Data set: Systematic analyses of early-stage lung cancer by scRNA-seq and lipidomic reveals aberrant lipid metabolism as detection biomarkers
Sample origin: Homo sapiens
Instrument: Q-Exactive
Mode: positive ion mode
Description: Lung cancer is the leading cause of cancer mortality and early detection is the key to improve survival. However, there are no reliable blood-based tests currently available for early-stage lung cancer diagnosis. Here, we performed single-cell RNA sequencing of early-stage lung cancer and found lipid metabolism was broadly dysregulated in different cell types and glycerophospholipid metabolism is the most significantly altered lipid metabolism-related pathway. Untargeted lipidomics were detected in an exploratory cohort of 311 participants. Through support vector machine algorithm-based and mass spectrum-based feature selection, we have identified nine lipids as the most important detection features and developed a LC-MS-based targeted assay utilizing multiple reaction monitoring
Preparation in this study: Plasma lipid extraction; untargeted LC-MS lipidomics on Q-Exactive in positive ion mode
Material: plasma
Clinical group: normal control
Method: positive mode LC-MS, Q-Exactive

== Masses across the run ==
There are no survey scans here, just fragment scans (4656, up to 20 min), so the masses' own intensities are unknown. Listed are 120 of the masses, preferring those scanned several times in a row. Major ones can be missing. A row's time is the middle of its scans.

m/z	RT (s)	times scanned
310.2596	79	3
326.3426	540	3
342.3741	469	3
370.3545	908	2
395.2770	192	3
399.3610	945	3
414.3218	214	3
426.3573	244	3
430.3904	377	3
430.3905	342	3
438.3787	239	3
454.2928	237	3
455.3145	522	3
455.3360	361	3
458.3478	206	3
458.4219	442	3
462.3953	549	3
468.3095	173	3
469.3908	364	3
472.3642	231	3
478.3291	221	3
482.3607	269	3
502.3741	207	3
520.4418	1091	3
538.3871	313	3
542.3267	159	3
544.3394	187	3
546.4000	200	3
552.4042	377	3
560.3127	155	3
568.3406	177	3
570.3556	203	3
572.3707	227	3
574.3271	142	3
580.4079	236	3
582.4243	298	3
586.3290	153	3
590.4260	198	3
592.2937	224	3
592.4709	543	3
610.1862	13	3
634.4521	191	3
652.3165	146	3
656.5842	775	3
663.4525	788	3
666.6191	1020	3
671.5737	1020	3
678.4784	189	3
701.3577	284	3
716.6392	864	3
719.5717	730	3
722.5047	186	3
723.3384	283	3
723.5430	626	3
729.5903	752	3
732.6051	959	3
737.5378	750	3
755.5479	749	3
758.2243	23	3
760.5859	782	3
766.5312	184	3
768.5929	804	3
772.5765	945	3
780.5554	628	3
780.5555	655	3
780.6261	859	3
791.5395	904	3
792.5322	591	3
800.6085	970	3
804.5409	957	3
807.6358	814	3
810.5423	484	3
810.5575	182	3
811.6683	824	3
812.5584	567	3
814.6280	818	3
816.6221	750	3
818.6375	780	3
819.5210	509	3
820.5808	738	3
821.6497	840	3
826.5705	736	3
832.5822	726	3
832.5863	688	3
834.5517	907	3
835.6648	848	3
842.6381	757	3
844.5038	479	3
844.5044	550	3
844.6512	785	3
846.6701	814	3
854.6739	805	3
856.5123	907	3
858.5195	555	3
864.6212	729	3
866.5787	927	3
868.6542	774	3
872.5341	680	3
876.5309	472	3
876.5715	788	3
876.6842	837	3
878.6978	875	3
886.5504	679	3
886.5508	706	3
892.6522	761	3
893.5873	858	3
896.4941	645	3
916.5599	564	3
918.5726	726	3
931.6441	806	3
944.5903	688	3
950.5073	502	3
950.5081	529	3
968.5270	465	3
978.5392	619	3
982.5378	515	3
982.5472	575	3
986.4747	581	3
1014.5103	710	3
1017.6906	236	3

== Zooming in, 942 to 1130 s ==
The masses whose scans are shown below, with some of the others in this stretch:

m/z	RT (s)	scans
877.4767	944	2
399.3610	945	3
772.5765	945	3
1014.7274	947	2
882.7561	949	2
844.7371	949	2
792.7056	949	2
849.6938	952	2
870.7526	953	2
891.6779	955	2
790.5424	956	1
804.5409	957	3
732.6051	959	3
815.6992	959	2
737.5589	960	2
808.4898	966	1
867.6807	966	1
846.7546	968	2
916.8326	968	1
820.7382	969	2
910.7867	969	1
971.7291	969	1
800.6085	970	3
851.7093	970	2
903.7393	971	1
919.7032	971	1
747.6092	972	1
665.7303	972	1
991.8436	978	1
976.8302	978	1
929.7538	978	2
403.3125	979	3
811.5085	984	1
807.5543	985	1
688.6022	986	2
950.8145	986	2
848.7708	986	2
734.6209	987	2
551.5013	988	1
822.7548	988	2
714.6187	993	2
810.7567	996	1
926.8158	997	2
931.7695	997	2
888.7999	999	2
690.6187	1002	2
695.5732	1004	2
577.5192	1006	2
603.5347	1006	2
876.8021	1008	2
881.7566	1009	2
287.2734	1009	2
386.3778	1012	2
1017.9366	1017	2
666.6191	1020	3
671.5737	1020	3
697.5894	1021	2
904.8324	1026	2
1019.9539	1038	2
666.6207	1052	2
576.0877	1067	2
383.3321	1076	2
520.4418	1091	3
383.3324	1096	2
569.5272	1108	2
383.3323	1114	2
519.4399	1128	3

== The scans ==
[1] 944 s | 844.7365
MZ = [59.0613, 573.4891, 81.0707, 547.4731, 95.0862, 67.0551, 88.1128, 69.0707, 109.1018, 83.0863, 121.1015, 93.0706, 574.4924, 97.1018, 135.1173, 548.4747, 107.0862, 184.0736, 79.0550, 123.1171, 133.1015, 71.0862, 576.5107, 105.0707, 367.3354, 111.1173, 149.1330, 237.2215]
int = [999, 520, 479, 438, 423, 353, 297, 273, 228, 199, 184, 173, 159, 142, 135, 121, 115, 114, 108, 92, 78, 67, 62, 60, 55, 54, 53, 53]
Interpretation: The ion is C53H98NO6+. (p = 0.98).
Fragment ions:
67.0551 = C5H7+
69.0707 = C5H9+
71.0862 = C5H11+
79.0550 = C6H7+
81.0707 = C6H9+
83.0863 = C6H11+
93.0706 = C7H9+
95.0862 = C7H11+
97.1018 = C7H13+
105.0707 = C8H9+
107.0862 = C8H11+
109.1018 = C8H13+
111.1173 = C8H15+
121.1015 = C9H13+
123.1171 = C9H15+
133.1015 = C10H13+
135.1173 = C10H15+
149.1330 = C11H17+
237.2215 = C16H29O+
367.3354 = C27H43+
547.4731 = C35H63O4+
573.4891 = C37H65O4+

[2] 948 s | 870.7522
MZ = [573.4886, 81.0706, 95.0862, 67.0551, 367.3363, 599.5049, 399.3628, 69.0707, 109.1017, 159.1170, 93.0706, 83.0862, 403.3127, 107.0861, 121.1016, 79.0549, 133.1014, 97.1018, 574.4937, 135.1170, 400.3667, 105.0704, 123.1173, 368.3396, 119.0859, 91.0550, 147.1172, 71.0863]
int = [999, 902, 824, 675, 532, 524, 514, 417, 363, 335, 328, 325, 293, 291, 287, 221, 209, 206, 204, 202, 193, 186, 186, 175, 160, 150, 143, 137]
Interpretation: The ion is C55H100NO6+. (p = 0.98).
Fragment ions:
67.0551 = C5H7+
69.0707 = C5H9+
71.0863 = C5H11+
79.0549 = C6H7+
81.0706 = C6H9+
83.0862 = C6H11+
91.0550 = C7H7+
93.0706 = C7H9+
95.0862 = C7H11+
97.1018 = C7H13+
105.0704 = C8H9+
107.0861 = C8H11+
109.1017 = C8H13+
119.0859 = C9H11+
121.1016 = C9H13+
123.1173 = C9H15+
133.1014 = C10H13+
135.1170 = C10H15+
147.1172 = C11H15+
159.1170 = C12H15+
367.3363 = C27H43+
399.3628 = C28H47O+
573.4886 = C37H65O4+
599.5049 = C39H67O4+

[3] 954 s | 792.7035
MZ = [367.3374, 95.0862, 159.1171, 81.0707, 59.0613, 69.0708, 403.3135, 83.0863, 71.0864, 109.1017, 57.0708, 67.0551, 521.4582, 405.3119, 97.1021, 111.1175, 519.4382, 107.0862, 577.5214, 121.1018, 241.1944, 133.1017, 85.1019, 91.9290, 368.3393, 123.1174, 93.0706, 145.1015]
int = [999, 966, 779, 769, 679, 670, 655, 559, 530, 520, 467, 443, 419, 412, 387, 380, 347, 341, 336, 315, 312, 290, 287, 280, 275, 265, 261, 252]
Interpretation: Best ion formula, uncertain: C49H94NO6+. (p = 0.78).
Fragment ions:
57.0708 = C4H9+
67.0551 = C5H7+
69.0708 = C5H9+
71.0864 = C5H11+
81.0707 = C6H9+
83.0863 = C6H11+
85.1019 = C6H13+
93.0706 = C7H9+
95.0862 = C7H11+
97.1021 = C7H13+
107.0862 = C8H11+
109.1017 = C8H13+
111.1175 = C8H15+
121.1018 = C9H13+
123.1174 = C9H15+
133.1017 = C10H13+
145.1015 = C11H13+
159.1171 = C12H15+
241.1944 = C18H25+
367.3374 = C27H43+
521.4582 = C33H61O4+
577.5214 = C37H69O4+

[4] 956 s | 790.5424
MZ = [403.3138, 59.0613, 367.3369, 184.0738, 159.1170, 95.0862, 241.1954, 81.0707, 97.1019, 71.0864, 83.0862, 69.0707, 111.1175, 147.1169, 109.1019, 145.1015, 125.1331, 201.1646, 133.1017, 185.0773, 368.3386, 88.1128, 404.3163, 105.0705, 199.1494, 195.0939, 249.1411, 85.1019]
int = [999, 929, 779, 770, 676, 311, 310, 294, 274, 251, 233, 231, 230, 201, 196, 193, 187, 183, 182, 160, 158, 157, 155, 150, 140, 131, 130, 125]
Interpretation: Precursor ion composition C45H77NO8P+; no structure assigned.
Fragment ions:
69.0707 = C5H9+
71.0864 = C5H11+
81.0707 = C6H9+
83.0862 = C6H11+
85.1019 = C6H13+
88.1128 = C5H14N+
95.0862 = C7H11+
97.1019 = C7H13+
105.0705 = C8H9+
109.1019 = C8H13+
111.1175 = C8H15+
125.1331 = C9H17+
133.1017 = C10H13+
145.1015 = C11H13+
147.1169 = C11H15+
159.1170 = C12H15+
184.0738 = C5H15NO4P+
199.1494 = C15H19+
201.1646 = C15H21+
241.1954 = C18H25+
367.3369 = C27H43+

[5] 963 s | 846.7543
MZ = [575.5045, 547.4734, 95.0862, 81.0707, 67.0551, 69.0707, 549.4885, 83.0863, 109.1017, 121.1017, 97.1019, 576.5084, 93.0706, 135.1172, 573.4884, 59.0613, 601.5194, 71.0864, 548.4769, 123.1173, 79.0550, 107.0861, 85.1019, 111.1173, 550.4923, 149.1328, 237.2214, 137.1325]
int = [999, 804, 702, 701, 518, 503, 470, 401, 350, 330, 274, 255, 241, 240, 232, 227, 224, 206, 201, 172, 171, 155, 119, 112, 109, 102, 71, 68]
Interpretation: Level 3: TG 50:3 | C53H96O6 | [M+NH4]+.
Fragment ions:
67.0551 = C5H7+
69.0707 = C5H9+
71.0864 = C5H11+
79.0550 = C6H7+
81.0707 = C6H9+
83.0863 = C6H11+
85.1019 = C6H13+
93.0706 = C7H9+
95.0862 = C7H11+
97.1019 = C7H13+
107.0861 = C8H11+
109.1017 = C8H13+
111.1173 = C8H15+
121.1017 = C9H13+
123.1173 = C9H15+
135.1172 = C10H15+
137.1325 = C10H17+
149.1328 = C11H17+
237.2214 = C16H29O+
547.4734 = C35H63O4+
549.4885 = C35H65O4+
573.4884 = C37H65O4+
575.5045 = C37H67O4+
601.5194 = C39H69O4+

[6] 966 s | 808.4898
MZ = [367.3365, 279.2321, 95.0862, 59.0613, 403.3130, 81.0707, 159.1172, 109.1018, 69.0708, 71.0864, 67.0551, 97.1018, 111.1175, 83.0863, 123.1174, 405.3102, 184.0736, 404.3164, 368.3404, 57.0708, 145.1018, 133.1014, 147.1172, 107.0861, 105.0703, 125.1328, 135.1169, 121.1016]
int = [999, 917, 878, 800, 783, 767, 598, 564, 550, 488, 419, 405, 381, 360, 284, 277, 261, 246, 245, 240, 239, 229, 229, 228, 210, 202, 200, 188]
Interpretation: By mass alone: 145.1018 C11H13+, 125.1328 C9H17+, 123.1174 C9H15+, 121.1016 C9H13+, 111.1175 C8H15+, 109.1018 C8H13+, 107.0861 C8H11+, 105.0703 C8H9+, 97.1018 C7H13+, 95.0862 C7H11+, 83.0863 C6H11+, 81.0707 C6H9+, 71.0864 C5H11+, 69.0708 C5H9+, 67.0551 C5H7+, 59.0613 C2H7N2+, 57.0708 C4H9+.

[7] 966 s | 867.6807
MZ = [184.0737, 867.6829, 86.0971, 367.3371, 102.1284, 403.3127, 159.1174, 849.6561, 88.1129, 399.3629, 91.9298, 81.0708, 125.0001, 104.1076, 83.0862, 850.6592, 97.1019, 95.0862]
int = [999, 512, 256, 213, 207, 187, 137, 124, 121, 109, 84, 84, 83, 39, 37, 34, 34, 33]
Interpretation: Appears at about the same time as scan 5, and the two masses fit one molecule, C53H96O6, as [M+NH4]+ there and [M+K]+ here. From this scan alone: By mass alone: 102.1284 C6H16N+, 88.1129 C5H14N+, 86.0971 C5H12N+, 81.0708 C6H9+.

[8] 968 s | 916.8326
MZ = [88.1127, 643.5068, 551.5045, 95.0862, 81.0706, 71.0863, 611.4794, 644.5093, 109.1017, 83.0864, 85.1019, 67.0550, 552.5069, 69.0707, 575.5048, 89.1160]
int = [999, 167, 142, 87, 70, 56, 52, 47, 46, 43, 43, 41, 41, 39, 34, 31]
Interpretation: By mass alone: 95.0862 C7H11+, 88.1127 C5H14N+, 81.0706 C6H9+, 71.0863 C5H11+.

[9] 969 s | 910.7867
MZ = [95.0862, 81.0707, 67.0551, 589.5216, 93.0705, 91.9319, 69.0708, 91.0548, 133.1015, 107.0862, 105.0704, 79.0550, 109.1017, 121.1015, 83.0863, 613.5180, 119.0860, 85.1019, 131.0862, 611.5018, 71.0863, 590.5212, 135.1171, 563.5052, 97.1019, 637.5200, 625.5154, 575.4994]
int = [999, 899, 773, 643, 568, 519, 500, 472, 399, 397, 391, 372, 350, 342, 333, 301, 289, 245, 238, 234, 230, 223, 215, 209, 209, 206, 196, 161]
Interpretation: The ion is C58H104NO6+. (p = 0.95).
Fragment ions:
67.0551 = C5H7+
69.0708 = C5H9+
71.0863 = C5H11+
79.0550 = C6H7+
81.0707 = C6H9+
83.0863 = C6H11+
85.1019 = C6H13+
91.0548 = C7H7+
93.0705 = C7H9+
95.0862 = C7H11+
97.1019 = C7H13+
105.0704 = C8H9+
107.0862 = C8H11+
109.1017 = C8H13+
119.0860 = C9H11+
121.1015 = C9H13+
131.0862 = C10H11+
133.1015 = C10H13+
135.1171 = C10H15+
563.5052 = C36H67O4+
589.5216 = C38H69O4+
590.5212 = C37H68NO4+
611.5018 = C40H67O4+
613.5180 = C40H69O4+
637.5200 = C42H69O4+

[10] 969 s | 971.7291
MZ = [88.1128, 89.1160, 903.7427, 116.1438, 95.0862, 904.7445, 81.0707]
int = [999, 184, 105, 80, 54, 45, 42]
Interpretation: By mass alone: 116.1438 C7H18N+, 95.0862 C7H11+, 88.1128 C5H14N+.

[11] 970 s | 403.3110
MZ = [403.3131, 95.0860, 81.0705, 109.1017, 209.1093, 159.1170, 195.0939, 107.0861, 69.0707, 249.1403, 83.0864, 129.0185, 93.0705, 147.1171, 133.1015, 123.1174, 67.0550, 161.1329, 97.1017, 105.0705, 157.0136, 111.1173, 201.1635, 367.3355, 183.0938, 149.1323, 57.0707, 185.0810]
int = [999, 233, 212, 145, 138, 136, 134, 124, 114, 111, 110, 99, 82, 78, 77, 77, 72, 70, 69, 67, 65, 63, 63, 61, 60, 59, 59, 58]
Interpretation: Losses from the precursor: HCl to 367.3355. By mass alone: 123.1174 C9H15+, 111.1173 C8H15+, 109.1017 C8H13+, 107.0861 C8H11+, 105.0705 C8H9+, 97.1017 C7H13+, 95.0860 C7H11+, 93.0705 C7H9+, 83.0864 C6H11+, 81.0705 C6H9+, 69.0707 C5H9+, 67.0550 C5H7+, 57.0707 C4H9+. Tentative formulas, best first: C28H39N2+ 0.40.

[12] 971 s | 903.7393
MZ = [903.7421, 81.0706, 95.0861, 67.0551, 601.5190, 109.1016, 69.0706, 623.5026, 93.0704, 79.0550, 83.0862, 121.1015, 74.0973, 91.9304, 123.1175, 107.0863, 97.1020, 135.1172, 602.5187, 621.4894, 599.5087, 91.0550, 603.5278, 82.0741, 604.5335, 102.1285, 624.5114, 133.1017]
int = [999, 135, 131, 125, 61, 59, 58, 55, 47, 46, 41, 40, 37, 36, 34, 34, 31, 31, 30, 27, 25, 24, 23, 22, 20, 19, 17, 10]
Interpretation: Likely formula C57H100O6 ([M+Na]+, ion C57H100NaO6+). (p = 0.90). Likely class: Glycerolipids.
Fragment ions:
67.0551 = C5H7+
69.0706 = C5H9+
79.0550 = C6H7+
81.0706 = C6H9+
83.0862 = C6H11+
91.0550 = C7H7+
93.0704 = C7H9+
95.0861 = C7H11+
97.1020 = C7H13+
107.0863 = C8H11+
109.1016 = C8H13+
121.1015 = C9H13+
123.1175 = C9H15+
133.1017 = C10H13+
135.1172 = C10H15+
903.7421 = C57H100NaO6+ precursor

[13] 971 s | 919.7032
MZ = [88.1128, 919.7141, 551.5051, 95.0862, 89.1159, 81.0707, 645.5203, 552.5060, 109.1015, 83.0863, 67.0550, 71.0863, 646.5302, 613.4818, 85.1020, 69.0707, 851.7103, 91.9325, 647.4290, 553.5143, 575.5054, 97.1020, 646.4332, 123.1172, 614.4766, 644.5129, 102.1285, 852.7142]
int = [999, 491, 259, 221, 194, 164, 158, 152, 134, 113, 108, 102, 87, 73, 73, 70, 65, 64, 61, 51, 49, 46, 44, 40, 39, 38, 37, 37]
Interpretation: By mass alone: 109.1015 C8H13+, 95.0862 C7H11+, 88.1128 C5H14N+, 85.1020 C6H13+, 83.0863 C6H11+, 81.0707 C6H9+, 71.0863 C5H11+, 69.0707 C5H9+, 67.0550 C5H7+.

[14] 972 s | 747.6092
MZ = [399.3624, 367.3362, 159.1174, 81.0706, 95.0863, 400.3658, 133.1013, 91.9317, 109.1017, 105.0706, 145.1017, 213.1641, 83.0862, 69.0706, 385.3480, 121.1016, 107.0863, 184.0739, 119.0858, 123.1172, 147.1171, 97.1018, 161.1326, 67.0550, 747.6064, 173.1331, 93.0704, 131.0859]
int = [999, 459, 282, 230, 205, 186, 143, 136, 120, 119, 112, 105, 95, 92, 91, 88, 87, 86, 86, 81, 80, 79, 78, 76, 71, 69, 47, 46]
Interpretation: By mass alone: 145.1017 C11H13+, 123.1172 C9H15+, 121.1016 C9H13+, 109.1017 C8H13+, 107.0863 C8H11+, 105.0706 C8H9+, 97.1018 C7H13+, 95.0863 C7H11+, 83.0862 C6H11+, 81.0706 C6H9+, 69.0706 C5H9+, 67.0550 C5H7+. Tentative formulas, best first: C46H83O7+ 0.11; C41H83N2O9+ 0.10.

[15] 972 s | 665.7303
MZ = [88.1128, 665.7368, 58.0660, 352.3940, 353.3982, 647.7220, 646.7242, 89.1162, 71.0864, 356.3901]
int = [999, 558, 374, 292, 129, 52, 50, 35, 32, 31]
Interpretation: By mass alone: 88.1128 C5H14N+, 58.0660 C3H8N+. Tentative formulas, best first: C44H93N2O+ 0.35.

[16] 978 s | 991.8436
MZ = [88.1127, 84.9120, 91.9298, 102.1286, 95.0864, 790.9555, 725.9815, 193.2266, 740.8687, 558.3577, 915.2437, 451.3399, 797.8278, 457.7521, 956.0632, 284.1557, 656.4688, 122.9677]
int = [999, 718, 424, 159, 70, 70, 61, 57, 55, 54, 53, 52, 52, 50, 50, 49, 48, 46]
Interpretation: The ion is C63H111N2O6+. This ion alone may not settle the call. (p = 0.98).
Fragment ions:
88.1127 = C5H14N+
95.0864 = C7H11+
102.1286 = C6H16N+
451.3399 = C34H43+
797.8278 = C54H105N2O+

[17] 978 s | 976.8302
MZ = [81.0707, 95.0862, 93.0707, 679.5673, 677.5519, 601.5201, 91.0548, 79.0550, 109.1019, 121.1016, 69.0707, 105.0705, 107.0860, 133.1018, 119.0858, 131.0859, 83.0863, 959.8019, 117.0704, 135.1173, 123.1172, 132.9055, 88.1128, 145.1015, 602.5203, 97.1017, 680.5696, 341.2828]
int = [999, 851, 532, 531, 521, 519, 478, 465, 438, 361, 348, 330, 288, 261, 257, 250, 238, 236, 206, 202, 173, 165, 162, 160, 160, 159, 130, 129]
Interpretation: The ion is C63H110NO6+. (p = 0.99).
Fragment ions:
69.0707 = C5H9+
79.0550 = C6H7+
81.0707 = C6H9+
83.0863 = C6H11+
91.0548 = C7H7+
93.0707 = C7H9+
95.0862 = C7H11+
97.1017 = C7H13+
105.0705 = C8H9+
107.0860 = C8H11+
109.1019 = C8H13+
117.0704 = C9H9+
119.0858 = C9H11+
121.1016 = C9H13+
123.1172 = C9H15+
131.0859 = C10H11+
133.1018 = C10H13+
135.1173 = C10H15+
145.1015 = C11H13+
601.5201 = C39H69O4+
602.5203 = C38H68NO4+
677.5519 = C45H73O4+
679.5673 = C45H75O4+

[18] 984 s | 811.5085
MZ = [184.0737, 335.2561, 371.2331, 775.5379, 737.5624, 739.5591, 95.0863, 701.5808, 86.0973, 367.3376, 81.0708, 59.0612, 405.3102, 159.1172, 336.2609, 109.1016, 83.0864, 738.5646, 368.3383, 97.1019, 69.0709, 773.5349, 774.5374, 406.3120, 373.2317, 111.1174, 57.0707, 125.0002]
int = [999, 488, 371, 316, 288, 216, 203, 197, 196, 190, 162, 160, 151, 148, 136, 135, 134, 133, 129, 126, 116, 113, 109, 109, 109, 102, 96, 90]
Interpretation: Losses from the precursor: HCl to 775.5379. By mass alone: 111.1174 C8H15+, 109.1016 C8H13+, 97.1019 C7H13+, 95.0863 C7H11+, 86.0973 C5H12N+, 83.0864 C6H11+, 81.0708 C6H9+, 69.0709 C5H9+, 59.0612 C2H7N2+, 57.0707 C4H9+.

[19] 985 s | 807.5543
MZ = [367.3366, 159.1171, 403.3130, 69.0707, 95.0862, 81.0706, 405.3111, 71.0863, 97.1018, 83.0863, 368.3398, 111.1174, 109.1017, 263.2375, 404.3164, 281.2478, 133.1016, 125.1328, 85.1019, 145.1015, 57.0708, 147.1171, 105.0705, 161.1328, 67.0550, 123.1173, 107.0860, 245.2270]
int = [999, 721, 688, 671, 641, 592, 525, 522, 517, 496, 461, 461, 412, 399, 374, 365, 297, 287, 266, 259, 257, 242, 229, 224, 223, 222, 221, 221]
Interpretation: By mass alone: 125.1328 C9H17+, 123.1173 C9H15+, 111.1174 C8H15+, 109.1017 C8H13+, 107.0860 C8H11+, 105.0705 C8H9+, 97.1018 C7H13+, 95.0862 C7H11+, 85.1019 C6H13+, 83.0863 C6H11+, 81.0706 C6H9+, 71.0863 C5H11+, 69.0707 C5H9+, 67.0550 C5H7+, 57.0708 C4H9+.

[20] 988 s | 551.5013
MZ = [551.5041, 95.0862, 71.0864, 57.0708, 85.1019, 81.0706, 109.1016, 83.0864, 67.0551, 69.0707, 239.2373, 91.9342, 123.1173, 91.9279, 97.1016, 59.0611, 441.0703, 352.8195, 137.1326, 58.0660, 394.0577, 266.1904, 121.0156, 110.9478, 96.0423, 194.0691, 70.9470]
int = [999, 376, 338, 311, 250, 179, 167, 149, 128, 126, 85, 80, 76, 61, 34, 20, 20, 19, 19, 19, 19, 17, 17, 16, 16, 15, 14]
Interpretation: Best ion formula, uncertain: C35H67O4+.
Fragment ions:
57.0708 = C4H9+
67.0551 = C5H7+
69.0707 = C5H9+
71.0864 = C5H11+
81.0706 = C6H9+
83.0864 = C6H11+
85.1019 = C6H13+
95.0862 = C7H11+
97.1016 = C7H13+
109.1016 = C8H13+
123.1173 = C9H15+
137.1326 = C10H17+
239.2373 = C16H31O+
551.5041 = C35H67O4+ precursor

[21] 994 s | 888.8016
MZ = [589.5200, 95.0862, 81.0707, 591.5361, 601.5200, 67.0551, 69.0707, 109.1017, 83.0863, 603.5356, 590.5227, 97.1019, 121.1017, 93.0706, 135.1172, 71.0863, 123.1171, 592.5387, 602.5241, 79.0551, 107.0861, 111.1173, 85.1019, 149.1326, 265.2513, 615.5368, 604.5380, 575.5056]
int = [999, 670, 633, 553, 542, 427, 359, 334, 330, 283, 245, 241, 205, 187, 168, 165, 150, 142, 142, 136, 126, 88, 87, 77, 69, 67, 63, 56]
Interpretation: The ion is C56H106NO6+. (p = 1.00).
Fragment ions:
67.0551 = C5H7+
69.0707 = C5H9+
71.0863 = C5H11+
79.0551 = C6H7+
81.0707 = C6H9+
83.0863 = C6H11+
85.1019 = C6H13+
93.0706 = C7H9+
95.0862 = C7H11+
97.1019 = C7H13+
107.0861 = C8H11+
109.1017 = C8H13+
111.1173 = C8H15+
121.1017 = C9H13+
123.1171 = C9H15+
135.1172 = C10H15+
149.1326 = C11H17+
575.5056 = C37H67O4+
589.5200 = C38H69O4+
591.5361 = C38H71O4+
601.5200 = C39H69O4+
603.5356 = C39H71O4+
615.5368 = C40H71O4+

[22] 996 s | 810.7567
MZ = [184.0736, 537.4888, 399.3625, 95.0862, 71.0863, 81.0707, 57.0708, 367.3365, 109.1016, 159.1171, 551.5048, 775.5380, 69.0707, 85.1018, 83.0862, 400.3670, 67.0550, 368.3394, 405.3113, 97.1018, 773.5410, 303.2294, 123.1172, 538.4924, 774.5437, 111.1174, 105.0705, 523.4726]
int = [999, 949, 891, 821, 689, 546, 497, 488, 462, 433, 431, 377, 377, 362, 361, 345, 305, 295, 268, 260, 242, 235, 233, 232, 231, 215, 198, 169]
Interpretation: Formula only (level 4): ion C50H100NO6+; adduct uncertain.
Fragment ions:
57.0708 = C4H9+
67.0550 = C5H7+
69.0707 = C5H9+
71.0863 = C5H11+
81.0707 = C6H9+
83.0862 = C6H11+
85.1018 = C6H13+
95.0862 = C7H11+
97.1018 = C7H13+
105.0705 = C8H9+
109.1016 = C8H13+
111.1174 = C8H15+
123.1172 = C9H15+
159.1171 = C12H15+
367.3365 = C27H43+
399.3625 = C28H47O+
523.4726 = C33H63O4+
537.4888 = C34H65O4+
551.5048 = C35H67O4+

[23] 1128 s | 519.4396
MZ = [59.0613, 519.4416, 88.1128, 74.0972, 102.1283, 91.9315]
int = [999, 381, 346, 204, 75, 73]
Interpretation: The ion is C31H60NaO4+. This ion alone may not settle the call. Much of the strong signal is not assigned to this ion.

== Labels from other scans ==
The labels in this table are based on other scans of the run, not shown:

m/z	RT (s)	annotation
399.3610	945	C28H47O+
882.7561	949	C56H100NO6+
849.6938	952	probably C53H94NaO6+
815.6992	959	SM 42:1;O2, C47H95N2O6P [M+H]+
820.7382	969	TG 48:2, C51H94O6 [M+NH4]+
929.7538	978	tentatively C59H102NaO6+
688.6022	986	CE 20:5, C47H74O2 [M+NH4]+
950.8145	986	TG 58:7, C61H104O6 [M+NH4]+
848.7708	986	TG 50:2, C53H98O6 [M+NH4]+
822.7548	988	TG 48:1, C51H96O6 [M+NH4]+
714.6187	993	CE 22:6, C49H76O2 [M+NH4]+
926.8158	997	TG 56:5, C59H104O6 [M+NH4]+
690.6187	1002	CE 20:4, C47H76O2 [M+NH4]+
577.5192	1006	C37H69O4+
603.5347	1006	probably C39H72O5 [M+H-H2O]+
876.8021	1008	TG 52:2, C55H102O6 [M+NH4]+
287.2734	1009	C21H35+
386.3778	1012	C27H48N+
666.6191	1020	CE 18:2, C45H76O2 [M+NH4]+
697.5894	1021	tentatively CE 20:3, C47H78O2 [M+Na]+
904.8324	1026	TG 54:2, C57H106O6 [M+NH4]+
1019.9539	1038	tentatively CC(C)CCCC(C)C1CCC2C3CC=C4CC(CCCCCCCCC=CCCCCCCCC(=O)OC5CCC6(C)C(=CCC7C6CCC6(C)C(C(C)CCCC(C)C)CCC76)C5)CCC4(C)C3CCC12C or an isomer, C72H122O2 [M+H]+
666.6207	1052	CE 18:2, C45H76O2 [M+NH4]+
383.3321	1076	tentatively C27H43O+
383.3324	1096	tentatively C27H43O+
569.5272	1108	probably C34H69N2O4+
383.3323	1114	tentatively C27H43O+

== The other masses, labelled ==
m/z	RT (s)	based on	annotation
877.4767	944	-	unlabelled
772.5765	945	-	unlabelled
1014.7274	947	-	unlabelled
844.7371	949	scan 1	C53H98NO6+
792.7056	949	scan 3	tentatively C49H94NO6+
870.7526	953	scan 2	C55H100NO6+
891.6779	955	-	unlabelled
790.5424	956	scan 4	C45H77NO8P+
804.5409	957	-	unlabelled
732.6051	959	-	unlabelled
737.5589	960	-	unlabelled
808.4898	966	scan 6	unlabelled
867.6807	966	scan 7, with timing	probably [M+K]+ of the molecule that gives 846.7546 (TG 50:3)
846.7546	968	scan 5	TG 50:3, C53H96O6 [M+NH4]+
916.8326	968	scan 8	unlabelled
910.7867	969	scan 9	C58H104NO6+
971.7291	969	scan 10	unlabelled
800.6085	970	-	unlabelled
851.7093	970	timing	probably [M+Na]+ of the molecule that gives 846.7546 (TG 50:3)
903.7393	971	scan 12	probably C57H100O6 [M+Na]+
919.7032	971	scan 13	unlabelled
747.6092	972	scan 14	unlabelled
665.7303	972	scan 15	unlabelled
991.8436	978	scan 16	probably C63H111N2O6+
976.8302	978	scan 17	C63H110NO6+
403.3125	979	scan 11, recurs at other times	unlabelled (perhaps background, or a peak's tail)
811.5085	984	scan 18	unlabelled
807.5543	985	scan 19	unlabelled
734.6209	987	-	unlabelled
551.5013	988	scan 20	tentatively C35H67O4+
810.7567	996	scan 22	C50H100NO6+
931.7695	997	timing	probably [M+Na]+ of the molecule that gives 926.8158 (TG 56:5)
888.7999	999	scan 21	C56H106NO6+
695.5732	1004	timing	probably [M+Na]+ of the molecule that gives 690.6187 (CE 20:4)
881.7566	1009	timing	probably [M+Na]+ of the molecule that gives 876.8021 (TG 52:2)
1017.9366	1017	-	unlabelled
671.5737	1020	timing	probably [M+Na]+ of the molecule that gives 666.6191 (CE 18:2)
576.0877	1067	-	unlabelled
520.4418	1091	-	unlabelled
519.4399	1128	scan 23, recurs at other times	probably C31H60NaO4+ (the spectrum may be mixed) (perhaps background, or a peak's tail)

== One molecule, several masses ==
- At 968 s, 3 masses probably come from one molecule, TG 50:3 (C53H96O6): 846.7546 [M+NH4]+, 851.7093 [M+Na]+ and 867.6807 [M+K]+.
- At 997 s, 2 masses probably come from one molecule, TG 56:5 (C59H104O6): 926.8158 [M+NH4]+ and 931.7695 [M+Na]+.
- At 1002 s, 2 masses probably come from one molecule, CE 20:4 (C47H76O2): 690.6187 [M+NH4]+ and 695.5732 [M+Na]+.
- At 1008 s, 2 masses probably come from one molecule, TG 52:2 (C55H102O6): 876.8021 [M+NH4]+ and 881.7566 [M+Na]+.
- At 1020 s, 2 masses probably come from one molecule, CE 18:2 (C45H76O2): 666.6191 [M+NH4]+ and 671.5737 [M+Na]+.